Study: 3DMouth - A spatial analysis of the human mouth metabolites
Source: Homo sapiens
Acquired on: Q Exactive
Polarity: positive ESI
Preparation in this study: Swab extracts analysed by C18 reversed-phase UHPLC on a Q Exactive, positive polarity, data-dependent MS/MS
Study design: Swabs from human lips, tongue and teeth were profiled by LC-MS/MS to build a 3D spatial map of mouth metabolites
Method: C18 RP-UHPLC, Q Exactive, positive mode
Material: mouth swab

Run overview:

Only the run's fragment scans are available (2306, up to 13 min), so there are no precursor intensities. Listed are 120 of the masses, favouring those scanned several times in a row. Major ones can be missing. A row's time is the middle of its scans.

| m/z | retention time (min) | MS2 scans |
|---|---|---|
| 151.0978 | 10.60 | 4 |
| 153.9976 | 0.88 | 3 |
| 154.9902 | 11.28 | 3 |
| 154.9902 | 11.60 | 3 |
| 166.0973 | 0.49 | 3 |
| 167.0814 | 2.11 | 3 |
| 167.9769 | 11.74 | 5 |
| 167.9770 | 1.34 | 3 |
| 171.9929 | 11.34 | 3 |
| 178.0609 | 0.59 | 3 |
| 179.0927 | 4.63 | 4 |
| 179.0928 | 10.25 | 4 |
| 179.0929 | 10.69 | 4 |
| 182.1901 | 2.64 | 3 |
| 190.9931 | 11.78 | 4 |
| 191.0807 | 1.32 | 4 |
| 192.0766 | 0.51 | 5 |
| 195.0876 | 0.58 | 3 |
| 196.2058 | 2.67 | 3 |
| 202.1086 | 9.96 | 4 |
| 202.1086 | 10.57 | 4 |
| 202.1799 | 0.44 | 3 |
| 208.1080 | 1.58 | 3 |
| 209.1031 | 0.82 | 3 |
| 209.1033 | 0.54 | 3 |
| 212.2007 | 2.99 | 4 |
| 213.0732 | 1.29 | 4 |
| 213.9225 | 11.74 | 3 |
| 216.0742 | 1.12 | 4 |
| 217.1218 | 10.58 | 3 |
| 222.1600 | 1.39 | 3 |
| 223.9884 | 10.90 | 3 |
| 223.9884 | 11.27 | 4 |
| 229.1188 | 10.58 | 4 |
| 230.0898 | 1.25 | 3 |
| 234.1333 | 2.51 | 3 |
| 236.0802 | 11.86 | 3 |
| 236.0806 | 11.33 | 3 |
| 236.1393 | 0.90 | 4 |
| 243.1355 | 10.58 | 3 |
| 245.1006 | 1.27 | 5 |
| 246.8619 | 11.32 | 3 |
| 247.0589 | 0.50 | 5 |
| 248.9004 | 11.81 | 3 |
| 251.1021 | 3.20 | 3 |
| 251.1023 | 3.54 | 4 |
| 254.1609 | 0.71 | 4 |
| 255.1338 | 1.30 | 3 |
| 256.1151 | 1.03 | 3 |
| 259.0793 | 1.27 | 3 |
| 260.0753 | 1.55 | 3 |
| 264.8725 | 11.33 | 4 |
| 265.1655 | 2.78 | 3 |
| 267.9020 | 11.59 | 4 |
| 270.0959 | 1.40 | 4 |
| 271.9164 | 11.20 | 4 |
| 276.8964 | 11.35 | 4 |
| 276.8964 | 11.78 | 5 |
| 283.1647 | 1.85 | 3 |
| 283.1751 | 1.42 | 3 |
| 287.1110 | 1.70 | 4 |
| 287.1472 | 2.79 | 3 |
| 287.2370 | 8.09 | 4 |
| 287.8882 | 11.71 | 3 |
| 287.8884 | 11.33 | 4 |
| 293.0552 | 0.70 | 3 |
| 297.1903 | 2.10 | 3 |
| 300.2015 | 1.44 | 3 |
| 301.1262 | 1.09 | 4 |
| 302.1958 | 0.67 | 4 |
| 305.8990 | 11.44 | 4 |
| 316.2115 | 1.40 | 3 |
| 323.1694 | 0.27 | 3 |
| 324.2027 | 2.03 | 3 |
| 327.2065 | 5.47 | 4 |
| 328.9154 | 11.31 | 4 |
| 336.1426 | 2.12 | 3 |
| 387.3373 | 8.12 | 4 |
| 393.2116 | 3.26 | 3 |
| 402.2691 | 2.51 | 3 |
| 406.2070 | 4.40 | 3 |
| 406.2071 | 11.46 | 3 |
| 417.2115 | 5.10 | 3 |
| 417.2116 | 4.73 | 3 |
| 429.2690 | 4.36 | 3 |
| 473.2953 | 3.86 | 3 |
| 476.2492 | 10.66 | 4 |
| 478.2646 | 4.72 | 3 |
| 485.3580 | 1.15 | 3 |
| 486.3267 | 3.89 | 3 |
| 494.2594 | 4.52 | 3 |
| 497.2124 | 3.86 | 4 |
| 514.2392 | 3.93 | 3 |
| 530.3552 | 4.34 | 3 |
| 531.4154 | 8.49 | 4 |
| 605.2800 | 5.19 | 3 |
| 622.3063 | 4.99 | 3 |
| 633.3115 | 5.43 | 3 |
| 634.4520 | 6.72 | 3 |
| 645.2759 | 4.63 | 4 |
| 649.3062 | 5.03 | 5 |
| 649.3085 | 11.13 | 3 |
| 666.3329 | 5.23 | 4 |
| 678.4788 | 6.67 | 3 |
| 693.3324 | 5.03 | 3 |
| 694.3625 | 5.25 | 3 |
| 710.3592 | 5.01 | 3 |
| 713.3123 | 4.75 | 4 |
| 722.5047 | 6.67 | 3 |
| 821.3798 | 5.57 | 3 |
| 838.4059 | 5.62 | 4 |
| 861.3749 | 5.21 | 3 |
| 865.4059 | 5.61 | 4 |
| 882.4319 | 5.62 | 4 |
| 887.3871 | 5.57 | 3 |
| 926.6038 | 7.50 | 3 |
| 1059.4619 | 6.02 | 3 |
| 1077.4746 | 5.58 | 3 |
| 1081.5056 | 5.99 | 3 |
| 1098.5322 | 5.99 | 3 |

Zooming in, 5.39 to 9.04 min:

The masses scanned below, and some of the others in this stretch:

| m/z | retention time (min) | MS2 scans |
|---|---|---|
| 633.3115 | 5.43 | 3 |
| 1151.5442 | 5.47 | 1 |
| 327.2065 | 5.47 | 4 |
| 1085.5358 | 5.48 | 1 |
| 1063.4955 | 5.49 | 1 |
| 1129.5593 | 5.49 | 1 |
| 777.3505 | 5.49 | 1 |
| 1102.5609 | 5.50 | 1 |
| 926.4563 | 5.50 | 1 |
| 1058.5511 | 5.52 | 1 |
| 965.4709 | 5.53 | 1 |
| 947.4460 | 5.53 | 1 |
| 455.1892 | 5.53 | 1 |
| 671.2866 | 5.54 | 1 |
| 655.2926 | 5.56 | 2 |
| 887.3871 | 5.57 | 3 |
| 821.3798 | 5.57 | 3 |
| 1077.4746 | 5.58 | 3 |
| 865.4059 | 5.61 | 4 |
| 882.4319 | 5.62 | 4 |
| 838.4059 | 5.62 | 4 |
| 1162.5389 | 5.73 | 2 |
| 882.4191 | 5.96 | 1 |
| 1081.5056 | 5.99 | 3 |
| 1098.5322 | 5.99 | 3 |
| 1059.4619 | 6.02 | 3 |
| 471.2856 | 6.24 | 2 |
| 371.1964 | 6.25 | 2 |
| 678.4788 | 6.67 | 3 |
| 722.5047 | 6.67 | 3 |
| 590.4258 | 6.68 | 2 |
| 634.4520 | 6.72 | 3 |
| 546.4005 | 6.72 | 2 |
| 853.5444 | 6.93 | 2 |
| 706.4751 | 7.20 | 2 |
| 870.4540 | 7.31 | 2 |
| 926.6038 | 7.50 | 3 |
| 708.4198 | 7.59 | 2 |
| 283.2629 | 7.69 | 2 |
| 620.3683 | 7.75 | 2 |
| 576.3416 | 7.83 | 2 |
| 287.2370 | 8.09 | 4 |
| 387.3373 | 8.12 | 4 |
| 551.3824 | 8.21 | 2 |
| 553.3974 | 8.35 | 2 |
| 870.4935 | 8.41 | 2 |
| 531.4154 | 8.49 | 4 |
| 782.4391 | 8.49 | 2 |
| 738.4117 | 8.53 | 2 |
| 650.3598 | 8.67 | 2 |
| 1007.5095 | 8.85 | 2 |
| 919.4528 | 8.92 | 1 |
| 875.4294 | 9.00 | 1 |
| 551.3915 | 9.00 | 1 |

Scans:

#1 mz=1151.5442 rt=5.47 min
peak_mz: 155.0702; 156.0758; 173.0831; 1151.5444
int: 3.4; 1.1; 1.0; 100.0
Ion formula probably C52H88NaO26+. This ion alone may not settle the call. Estimated probability 0.76.

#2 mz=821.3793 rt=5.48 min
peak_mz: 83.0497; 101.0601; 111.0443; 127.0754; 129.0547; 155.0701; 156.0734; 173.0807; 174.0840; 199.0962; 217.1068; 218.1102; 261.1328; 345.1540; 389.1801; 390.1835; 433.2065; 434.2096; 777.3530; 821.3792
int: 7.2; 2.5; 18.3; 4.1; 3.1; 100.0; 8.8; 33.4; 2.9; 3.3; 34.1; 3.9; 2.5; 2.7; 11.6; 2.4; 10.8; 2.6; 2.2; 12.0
Ion formula probably C38H61O19+. Estimated probability 0.58.
Peak assignments: m/z 821.3792 precursor; m/z 433.2065 C20H33O10+; m/z 389.1801 C18H29O9+; m/z 217.1068 C10H17O5+; m/z 173.0807 C8H13O4+; m/z 127.0754 C7H11O2+; m/z 111.0443 C6H7O2+; m/z 83.0497 C5H7O+
Possible structures for C38H60O19 [M+H]+ (probability): O=C1CCCCC(=O)OCCOCCOC(=O)CCCCC(=O)OCCOC(=O)CCCCC(=O)OCCOCCOC(=O)CCCCC(=O)OCCOCCO1 (in silico), p=18%; something else, p=82%

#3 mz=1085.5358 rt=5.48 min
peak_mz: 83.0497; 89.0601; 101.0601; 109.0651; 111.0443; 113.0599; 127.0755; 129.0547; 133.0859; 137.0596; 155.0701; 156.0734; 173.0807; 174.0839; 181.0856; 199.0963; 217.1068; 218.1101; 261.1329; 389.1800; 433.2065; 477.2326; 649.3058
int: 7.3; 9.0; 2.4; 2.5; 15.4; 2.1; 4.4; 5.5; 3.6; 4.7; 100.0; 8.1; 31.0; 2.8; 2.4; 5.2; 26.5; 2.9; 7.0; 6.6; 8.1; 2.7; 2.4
Low-mass fragments fit 111.0443 C6H7O2+, 89.0601 C4H9O2+, 83.0497 C5H7O+. No confident formula. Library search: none.

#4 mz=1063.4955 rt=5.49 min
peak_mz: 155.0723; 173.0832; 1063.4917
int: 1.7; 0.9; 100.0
Ion formula probably C48H80NaO24+. This ion alone may not settle the call.

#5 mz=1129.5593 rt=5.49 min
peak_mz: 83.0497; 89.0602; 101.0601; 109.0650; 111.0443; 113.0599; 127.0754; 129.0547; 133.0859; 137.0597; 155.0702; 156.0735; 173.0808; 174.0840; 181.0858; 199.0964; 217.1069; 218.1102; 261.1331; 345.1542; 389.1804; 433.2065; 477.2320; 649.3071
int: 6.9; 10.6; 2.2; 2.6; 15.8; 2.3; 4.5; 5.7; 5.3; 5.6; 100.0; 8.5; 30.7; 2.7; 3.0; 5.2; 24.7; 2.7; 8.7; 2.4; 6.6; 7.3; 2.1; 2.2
Likely formula C26H44O13 ([2M+H]+, ion C52H89O26+). Estimated probability 0.80. Likely class: Carboxylic acids and derivatives. This ion alone may not settle the call.
Peak assignments: m/z 433.2065 C20H33O10+; m/z 389.1804 C18H29O9+; m/z 261.1331 C12H21O6+; m/z 217.1069 C10H17O5+; m/z 199.0964 C10H15O4+; m/z 173.0808 C8H13O4+; m/z 137.0597 C8H9O2+; m/z 129.0547 C6H9O3+; m/z 127.0754 C7H11O2+; m/z 111.0443 C6H7O2+; m/z 89.0602 C4H9O2+; m/z 83.0497 C5H7O+

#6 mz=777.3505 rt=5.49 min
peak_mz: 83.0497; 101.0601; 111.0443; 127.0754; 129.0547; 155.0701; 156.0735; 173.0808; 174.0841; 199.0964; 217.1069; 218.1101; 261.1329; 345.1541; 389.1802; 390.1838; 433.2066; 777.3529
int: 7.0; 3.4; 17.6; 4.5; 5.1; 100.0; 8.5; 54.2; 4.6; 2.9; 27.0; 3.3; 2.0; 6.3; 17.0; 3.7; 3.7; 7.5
Ion formula probably C36H57O18+. This ion alone may not settle the call. Estimated probability 0.67.
Peak assignments: m/z 777.3529 precursor; m/z 389.1802 C18H29O9+; m/z 345.1541 C16H25O8+; m/z 217.1069 C10H17O5+; m/z 173.0808 C8H13O4+; m/z 129.0547 C6H9O3+; m/z 127.0754 C7H11O2+; m/z 111.0443 C6H7O2+; m/z 83.0497 C5H7O+

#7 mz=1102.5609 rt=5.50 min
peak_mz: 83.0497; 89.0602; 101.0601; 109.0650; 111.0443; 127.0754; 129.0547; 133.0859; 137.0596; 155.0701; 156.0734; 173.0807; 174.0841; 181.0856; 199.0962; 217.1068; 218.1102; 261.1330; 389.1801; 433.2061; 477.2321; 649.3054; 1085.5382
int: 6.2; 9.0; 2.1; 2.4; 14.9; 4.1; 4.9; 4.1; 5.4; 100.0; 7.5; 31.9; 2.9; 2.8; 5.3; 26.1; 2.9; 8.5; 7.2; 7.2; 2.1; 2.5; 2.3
Low-mass fragments fit 111.0443 C6H7O2+, 89.0602 C4H9O2+, 83.0497 C5H7O+. No confident formula. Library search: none.

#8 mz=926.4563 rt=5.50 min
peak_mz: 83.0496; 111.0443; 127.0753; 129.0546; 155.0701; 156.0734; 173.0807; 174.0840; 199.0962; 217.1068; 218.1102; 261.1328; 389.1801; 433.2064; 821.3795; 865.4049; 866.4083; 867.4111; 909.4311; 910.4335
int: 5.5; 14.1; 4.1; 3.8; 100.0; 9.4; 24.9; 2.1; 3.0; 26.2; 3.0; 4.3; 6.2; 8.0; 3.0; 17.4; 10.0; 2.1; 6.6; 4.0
Low-mass fragments fit 111.0443 C6H7O2+, 83.0496 C5H7O+. No confident formula. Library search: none.

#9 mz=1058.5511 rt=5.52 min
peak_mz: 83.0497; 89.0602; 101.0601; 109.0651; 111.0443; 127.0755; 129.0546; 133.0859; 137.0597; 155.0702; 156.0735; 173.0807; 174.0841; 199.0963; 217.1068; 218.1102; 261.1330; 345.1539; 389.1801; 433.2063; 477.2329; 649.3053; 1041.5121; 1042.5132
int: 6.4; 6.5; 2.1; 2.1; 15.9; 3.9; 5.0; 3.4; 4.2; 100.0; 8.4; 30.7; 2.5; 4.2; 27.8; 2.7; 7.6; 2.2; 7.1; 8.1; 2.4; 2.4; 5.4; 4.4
Low-mass fragments fit 111.0443 C6H7O2+, 89.0602 C4H9O2+, 83.0497 C5H7O+. No confident formula. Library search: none.

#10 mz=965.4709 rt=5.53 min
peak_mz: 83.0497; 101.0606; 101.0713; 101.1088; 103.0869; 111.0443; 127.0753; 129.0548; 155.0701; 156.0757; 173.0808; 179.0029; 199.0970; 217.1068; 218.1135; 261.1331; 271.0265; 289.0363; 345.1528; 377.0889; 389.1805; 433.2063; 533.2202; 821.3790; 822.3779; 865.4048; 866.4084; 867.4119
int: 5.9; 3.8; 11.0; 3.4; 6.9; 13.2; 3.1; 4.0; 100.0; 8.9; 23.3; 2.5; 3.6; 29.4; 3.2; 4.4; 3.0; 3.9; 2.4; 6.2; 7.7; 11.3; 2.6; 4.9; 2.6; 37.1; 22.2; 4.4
Low-mass fragments fit 111.0443 C6H7O2+, 103.0869 C4H11N2O+, 101.0713 C4H9N2O+, 83.0497 C5H7O+. No confident formula. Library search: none.

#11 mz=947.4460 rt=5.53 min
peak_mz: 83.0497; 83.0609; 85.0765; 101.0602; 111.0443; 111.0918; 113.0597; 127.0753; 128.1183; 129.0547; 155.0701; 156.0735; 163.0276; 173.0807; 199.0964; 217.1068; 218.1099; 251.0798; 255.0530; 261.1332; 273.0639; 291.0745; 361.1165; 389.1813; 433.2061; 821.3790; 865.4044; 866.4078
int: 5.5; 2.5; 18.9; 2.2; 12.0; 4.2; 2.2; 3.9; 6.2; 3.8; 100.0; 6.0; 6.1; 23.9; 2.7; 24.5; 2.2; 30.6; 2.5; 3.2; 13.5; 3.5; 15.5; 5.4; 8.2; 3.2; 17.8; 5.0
Low-mass fragments fit 128.1183 C6H14N3+, 111.0443 C6H7O2+, 85.0765 C4H9N2+, 83.0497 C5H7O+. No confident formula. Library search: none.

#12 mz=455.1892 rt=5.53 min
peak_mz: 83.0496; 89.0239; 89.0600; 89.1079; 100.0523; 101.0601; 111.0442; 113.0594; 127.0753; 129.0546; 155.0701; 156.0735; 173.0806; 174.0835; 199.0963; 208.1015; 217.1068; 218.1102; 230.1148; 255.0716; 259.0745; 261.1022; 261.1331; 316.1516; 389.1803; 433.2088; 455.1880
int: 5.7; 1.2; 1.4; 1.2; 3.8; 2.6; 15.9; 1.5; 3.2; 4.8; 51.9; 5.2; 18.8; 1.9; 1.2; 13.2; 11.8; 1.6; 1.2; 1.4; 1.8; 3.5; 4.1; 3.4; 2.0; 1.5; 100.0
Tentatively Lactone G (AA-DEG), O=C1CCCCC(=O)OCCOCCO1 (C10H16O5, [2M+Na]+). This ion alone may not settle the call. Estimated probability 0.55.
Peak assignments: m/z 455.1880 precursor; m/z 261.1331 C12H21O6+; m/z 217.1068 C10H17O5+; m/z 173.0806 C8H13O4+; m/z 129.0546 C6H9O3+; m/z 127.0753 C7H11O2+; m/z 111.0442 C6H7O2+; m/z 101.0601 C5H9O2+; m/z 83.0496 C5H7O+

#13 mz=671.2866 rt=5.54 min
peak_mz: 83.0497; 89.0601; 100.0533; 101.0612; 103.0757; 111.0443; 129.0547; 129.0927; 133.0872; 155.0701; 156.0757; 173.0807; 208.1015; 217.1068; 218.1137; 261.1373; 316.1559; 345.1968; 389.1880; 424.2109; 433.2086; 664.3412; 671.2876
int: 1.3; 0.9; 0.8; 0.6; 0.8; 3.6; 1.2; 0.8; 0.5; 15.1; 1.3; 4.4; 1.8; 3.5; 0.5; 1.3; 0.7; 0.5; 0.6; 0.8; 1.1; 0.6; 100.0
Likely formula C30H48O15 ([M+Na]+, ion C30H48NaO15+). Estimated probability 0.86. Likely class: Carboxylic acids and derivatives. This ion alone may not settle the call.
Peak assignments: m/z 671.2876 precursor; m/z 433.2086 C20H33O10+; m/z 217.1068 C10H17O5+; m/z 173.0807 C8H13O4+; m/z 129.0547 C6H9O3+; m/z 111.0443 C6H7O2+; m/z 103.0757 C5H11O2+; m/z 89.0601 C4H9O2+; m/z 83.0497 C5H7O+

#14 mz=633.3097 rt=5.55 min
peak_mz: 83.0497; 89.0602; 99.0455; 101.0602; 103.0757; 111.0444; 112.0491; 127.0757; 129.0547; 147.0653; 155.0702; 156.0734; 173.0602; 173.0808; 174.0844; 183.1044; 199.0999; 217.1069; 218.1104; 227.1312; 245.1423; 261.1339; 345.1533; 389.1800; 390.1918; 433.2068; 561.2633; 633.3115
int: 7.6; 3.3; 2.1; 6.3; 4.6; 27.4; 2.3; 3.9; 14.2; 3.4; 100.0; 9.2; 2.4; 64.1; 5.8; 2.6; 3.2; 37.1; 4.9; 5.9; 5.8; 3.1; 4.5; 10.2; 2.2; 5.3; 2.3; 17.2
Ion formula probably C30H49O14+. Estimated probability 0.69.
Peak assignments: m/z 633.3115 precursor; m/z 433.2068 C20H33O10+; m/z 389.1800 C18H29O9+; m/z 345.1533 C16H25O8+; m/z 217.1069 C10H17O5+; m/z 173.0808 C8H13O4+; m/z 129.0547 C6H9O3+; m/z 111.0444 C6H7O2+; m/z 103.0757 C5H11O2+; m/z 101.0602 C5H9O2+; m/z 83.0497 C5H7O+

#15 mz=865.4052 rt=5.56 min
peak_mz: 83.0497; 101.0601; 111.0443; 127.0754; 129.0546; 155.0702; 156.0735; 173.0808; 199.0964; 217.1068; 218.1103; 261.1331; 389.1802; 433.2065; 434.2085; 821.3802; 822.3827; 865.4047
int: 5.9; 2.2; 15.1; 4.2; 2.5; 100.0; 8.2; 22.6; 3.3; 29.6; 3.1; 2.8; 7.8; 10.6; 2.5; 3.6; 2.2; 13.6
Likely formula C40H64O20 ([M+H]+, ion C40H65O20+). Estimated probability 0.81.
Peak assignments: m/z 865.4047 precursor; m/z 433.2065 C20H33O10+; m/z 389.1802 C18H29O9+; m/z 217.1068 C10H17O5+; m/z 173.0808 C8H13O4+; m/z 127.0754 C7H11O2+; m/z 111.0443 C6H7O2+; m/z 83.0497 C5H7O+
Possible structures for C40H64O20 [M+H]+ (probability): O=C1CCCCC(=O)OCCOCCOC(=O)CCCCC(=O)OCCOCCOC(=O)CCCCC(=O)OCCOCCOC(=O)CCCCC(=O)OCCOCCO1 (in silico), p=20%; something else, p=80%

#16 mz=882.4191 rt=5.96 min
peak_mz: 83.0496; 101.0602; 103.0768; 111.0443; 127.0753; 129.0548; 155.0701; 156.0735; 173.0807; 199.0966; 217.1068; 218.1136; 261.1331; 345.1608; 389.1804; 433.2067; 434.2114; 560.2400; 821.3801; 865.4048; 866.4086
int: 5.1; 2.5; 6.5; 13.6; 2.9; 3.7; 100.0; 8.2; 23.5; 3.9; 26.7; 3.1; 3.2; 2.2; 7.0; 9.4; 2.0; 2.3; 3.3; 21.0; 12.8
Low-mass fragments fit 111.0443 C6H7O2+, 83.0496 C5H7O+. No confident formula. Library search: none.

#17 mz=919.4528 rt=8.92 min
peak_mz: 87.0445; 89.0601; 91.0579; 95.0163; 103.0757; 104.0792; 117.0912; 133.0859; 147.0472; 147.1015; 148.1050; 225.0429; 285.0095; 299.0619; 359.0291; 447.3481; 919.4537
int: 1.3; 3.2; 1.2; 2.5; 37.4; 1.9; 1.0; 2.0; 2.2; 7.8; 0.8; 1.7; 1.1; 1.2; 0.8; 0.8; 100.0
Low-mass fragments fit 103.0757 C5H11O2+, 89.0601 C4H9O2+. No confident formula. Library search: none.

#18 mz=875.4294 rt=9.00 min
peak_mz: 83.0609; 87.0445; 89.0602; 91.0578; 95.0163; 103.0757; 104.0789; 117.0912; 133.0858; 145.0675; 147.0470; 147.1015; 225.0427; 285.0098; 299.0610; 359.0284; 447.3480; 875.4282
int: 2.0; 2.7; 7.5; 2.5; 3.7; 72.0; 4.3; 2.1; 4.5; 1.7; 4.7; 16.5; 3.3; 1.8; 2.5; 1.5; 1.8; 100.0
Low-mass fragments fit 103.0757 C5H11O2+, 89.0602 C4H9O2+. No confident formula. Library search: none.

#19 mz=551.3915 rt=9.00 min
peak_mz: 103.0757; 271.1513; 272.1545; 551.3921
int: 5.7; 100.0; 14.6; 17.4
Low-mass fragments fit 103.0757 C5H11O2+. Candidate ion formulas, none certain: C30H56NaO7+ 0.43. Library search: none.

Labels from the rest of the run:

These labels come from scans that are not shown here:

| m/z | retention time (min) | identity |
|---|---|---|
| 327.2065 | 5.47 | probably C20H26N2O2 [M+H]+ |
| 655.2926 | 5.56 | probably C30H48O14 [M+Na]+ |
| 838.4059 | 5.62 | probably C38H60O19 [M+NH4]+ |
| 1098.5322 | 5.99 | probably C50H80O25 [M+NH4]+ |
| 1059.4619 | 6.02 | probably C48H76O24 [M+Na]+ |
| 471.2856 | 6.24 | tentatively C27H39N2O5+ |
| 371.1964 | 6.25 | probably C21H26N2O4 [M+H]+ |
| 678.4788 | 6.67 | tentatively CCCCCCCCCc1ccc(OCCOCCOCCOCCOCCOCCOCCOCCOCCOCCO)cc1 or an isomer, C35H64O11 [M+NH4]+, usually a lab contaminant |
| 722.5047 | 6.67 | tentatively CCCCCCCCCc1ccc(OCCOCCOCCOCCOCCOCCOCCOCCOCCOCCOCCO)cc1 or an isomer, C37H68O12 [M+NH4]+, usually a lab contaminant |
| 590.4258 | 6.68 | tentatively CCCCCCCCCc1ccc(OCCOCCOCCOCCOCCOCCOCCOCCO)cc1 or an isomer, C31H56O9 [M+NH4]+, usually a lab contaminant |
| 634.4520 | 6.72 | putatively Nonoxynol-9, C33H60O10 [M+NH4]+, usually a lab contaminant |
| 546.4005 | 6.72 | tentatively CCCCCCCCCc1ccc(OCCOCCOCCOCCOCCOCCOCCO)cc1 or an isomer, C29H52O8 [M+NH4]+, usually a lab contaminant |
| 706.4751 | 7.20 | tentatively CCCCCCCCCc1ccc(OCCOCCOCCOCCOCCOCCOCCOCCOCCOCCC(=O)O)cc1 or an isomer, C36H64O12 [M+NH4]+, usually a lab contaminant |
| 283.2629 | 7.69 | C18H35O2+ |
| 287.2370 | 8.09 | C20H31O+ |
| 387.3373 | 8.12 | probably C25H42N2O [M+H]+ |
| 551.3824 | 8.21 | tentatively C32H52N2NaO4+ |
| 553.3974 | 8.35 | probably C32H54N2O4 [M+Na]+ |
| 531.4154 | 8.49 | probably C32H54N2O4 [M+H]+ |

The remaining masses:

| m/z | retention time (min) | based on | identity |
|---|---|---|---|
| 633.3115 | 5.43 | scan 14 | tentatively C30H49O14+ |
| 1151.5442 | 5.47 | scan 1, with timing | probably [2M+Na]+ of the molecule that gives 1129.5593 (C26H44O13) |
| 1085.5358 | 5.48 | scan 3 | no label |
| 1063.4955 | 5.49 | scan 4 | tentatively C48H80NaO24+ |
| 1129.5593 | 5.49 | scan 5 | probably C26H44O13 [2M+H]+ |
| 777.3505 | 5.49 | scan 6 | tentatively C36H57O18+ |
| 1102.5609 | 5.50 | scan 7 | no label |
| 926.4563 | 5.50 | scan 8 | no label |
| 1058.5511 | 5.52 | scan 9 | no label |
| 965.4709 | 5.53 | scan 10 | no label |
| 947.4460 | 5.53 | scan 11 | no label |
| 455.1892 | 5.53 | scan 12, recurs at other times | tentatively Lactone G (AA-DEG), C10H16O5 [2M+Na]+, usually a lab contaminant (perhaps background, or a peak's tail) |
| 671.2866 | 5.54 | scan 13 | probably C30H48O15 [M+Na]+ |
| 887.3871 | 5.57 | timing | probably [M+Na]+ of the molecule that gives 865.4059 (C40H64O20) |
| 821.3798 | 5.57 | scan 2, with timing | probably [M+H]+ of the molecule that gives 838.4059 (C38H60O19) |
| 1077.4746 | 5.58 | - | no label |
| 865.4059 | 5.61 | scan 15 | probably C40H64O20 [M+H]+ |
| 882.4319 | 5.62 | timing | probably [M+NH4]+ of the molecule that gives 865.4059 (C40H64O20) |
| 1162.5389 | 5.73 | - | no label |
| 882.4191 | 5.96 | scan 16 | no label |
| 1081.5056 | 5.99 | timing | probably [M+H]+ of the molecule that gives 1098.5322 (C50H80O25) |
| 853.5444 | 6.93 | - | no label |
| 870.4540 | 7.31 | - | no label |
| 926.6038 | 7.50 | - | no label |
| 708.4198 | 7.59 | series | probably an ethoxylated polymer, one of a series 44.026 Da apart in neutral mass |
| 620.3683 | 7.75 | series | probably an ethoxylated polymer, one of a series 44.026 Da apart in neutral mass |
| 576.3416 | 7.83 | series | probably an ethoxylated polymer, one of a series 44.026 Da apart in neutral mass |
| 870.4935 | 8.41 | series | probably an ethoxylated polymer, one of a series 44.026 Da apart in neutral mass |
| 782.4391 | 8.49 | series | probably an ethoxylated polymer, one of a series 44.026 Da apart in neutral mass |
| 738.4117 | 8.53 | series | probably an ethoxylated polymer, one of a series 44.026 Da apart in neutral mass |
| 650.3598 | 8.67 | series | probably an ethoxylated polymer, one of a series 44.026 Da apart in neutral mass |
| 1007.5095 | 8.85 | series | probably an ethoxylated polymer, one of a series 44.026 Da apart in neutral mass |
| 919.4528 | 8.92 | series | probably an ethoxylated polymer, one of a series 44.026 Da apart in neutral mass |
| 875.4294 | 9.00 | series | probably an ethoxylated polymer, one of a series 44.026 Da apart in neutral mass |
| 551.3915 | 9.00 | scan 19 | no label |

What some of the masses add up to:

- At 5.49 min, 2 masses probably come from one molecule, C26H44O13: 1129.5593 [2M+H]+ and 1151.5442 [2M+Na]+.
- At 5.61 min, 3 masses probably come from one molecule, C40H64O20: 865.4059 [M+H]+, 887.3871 [M+Na]+ and 882.4319 [M+NH4]+.
- At 5.62 min, 2 masses probably come from one molecule, C38H60O19: 838.4059 [M+NH4]+ and 821.3798 [M+H]+.
- At 5.99 min, 2 masses probably come from one molecule, C50H80O25: 1098.5322 [M+NH4]+ and 1081.5056 [M+H]+.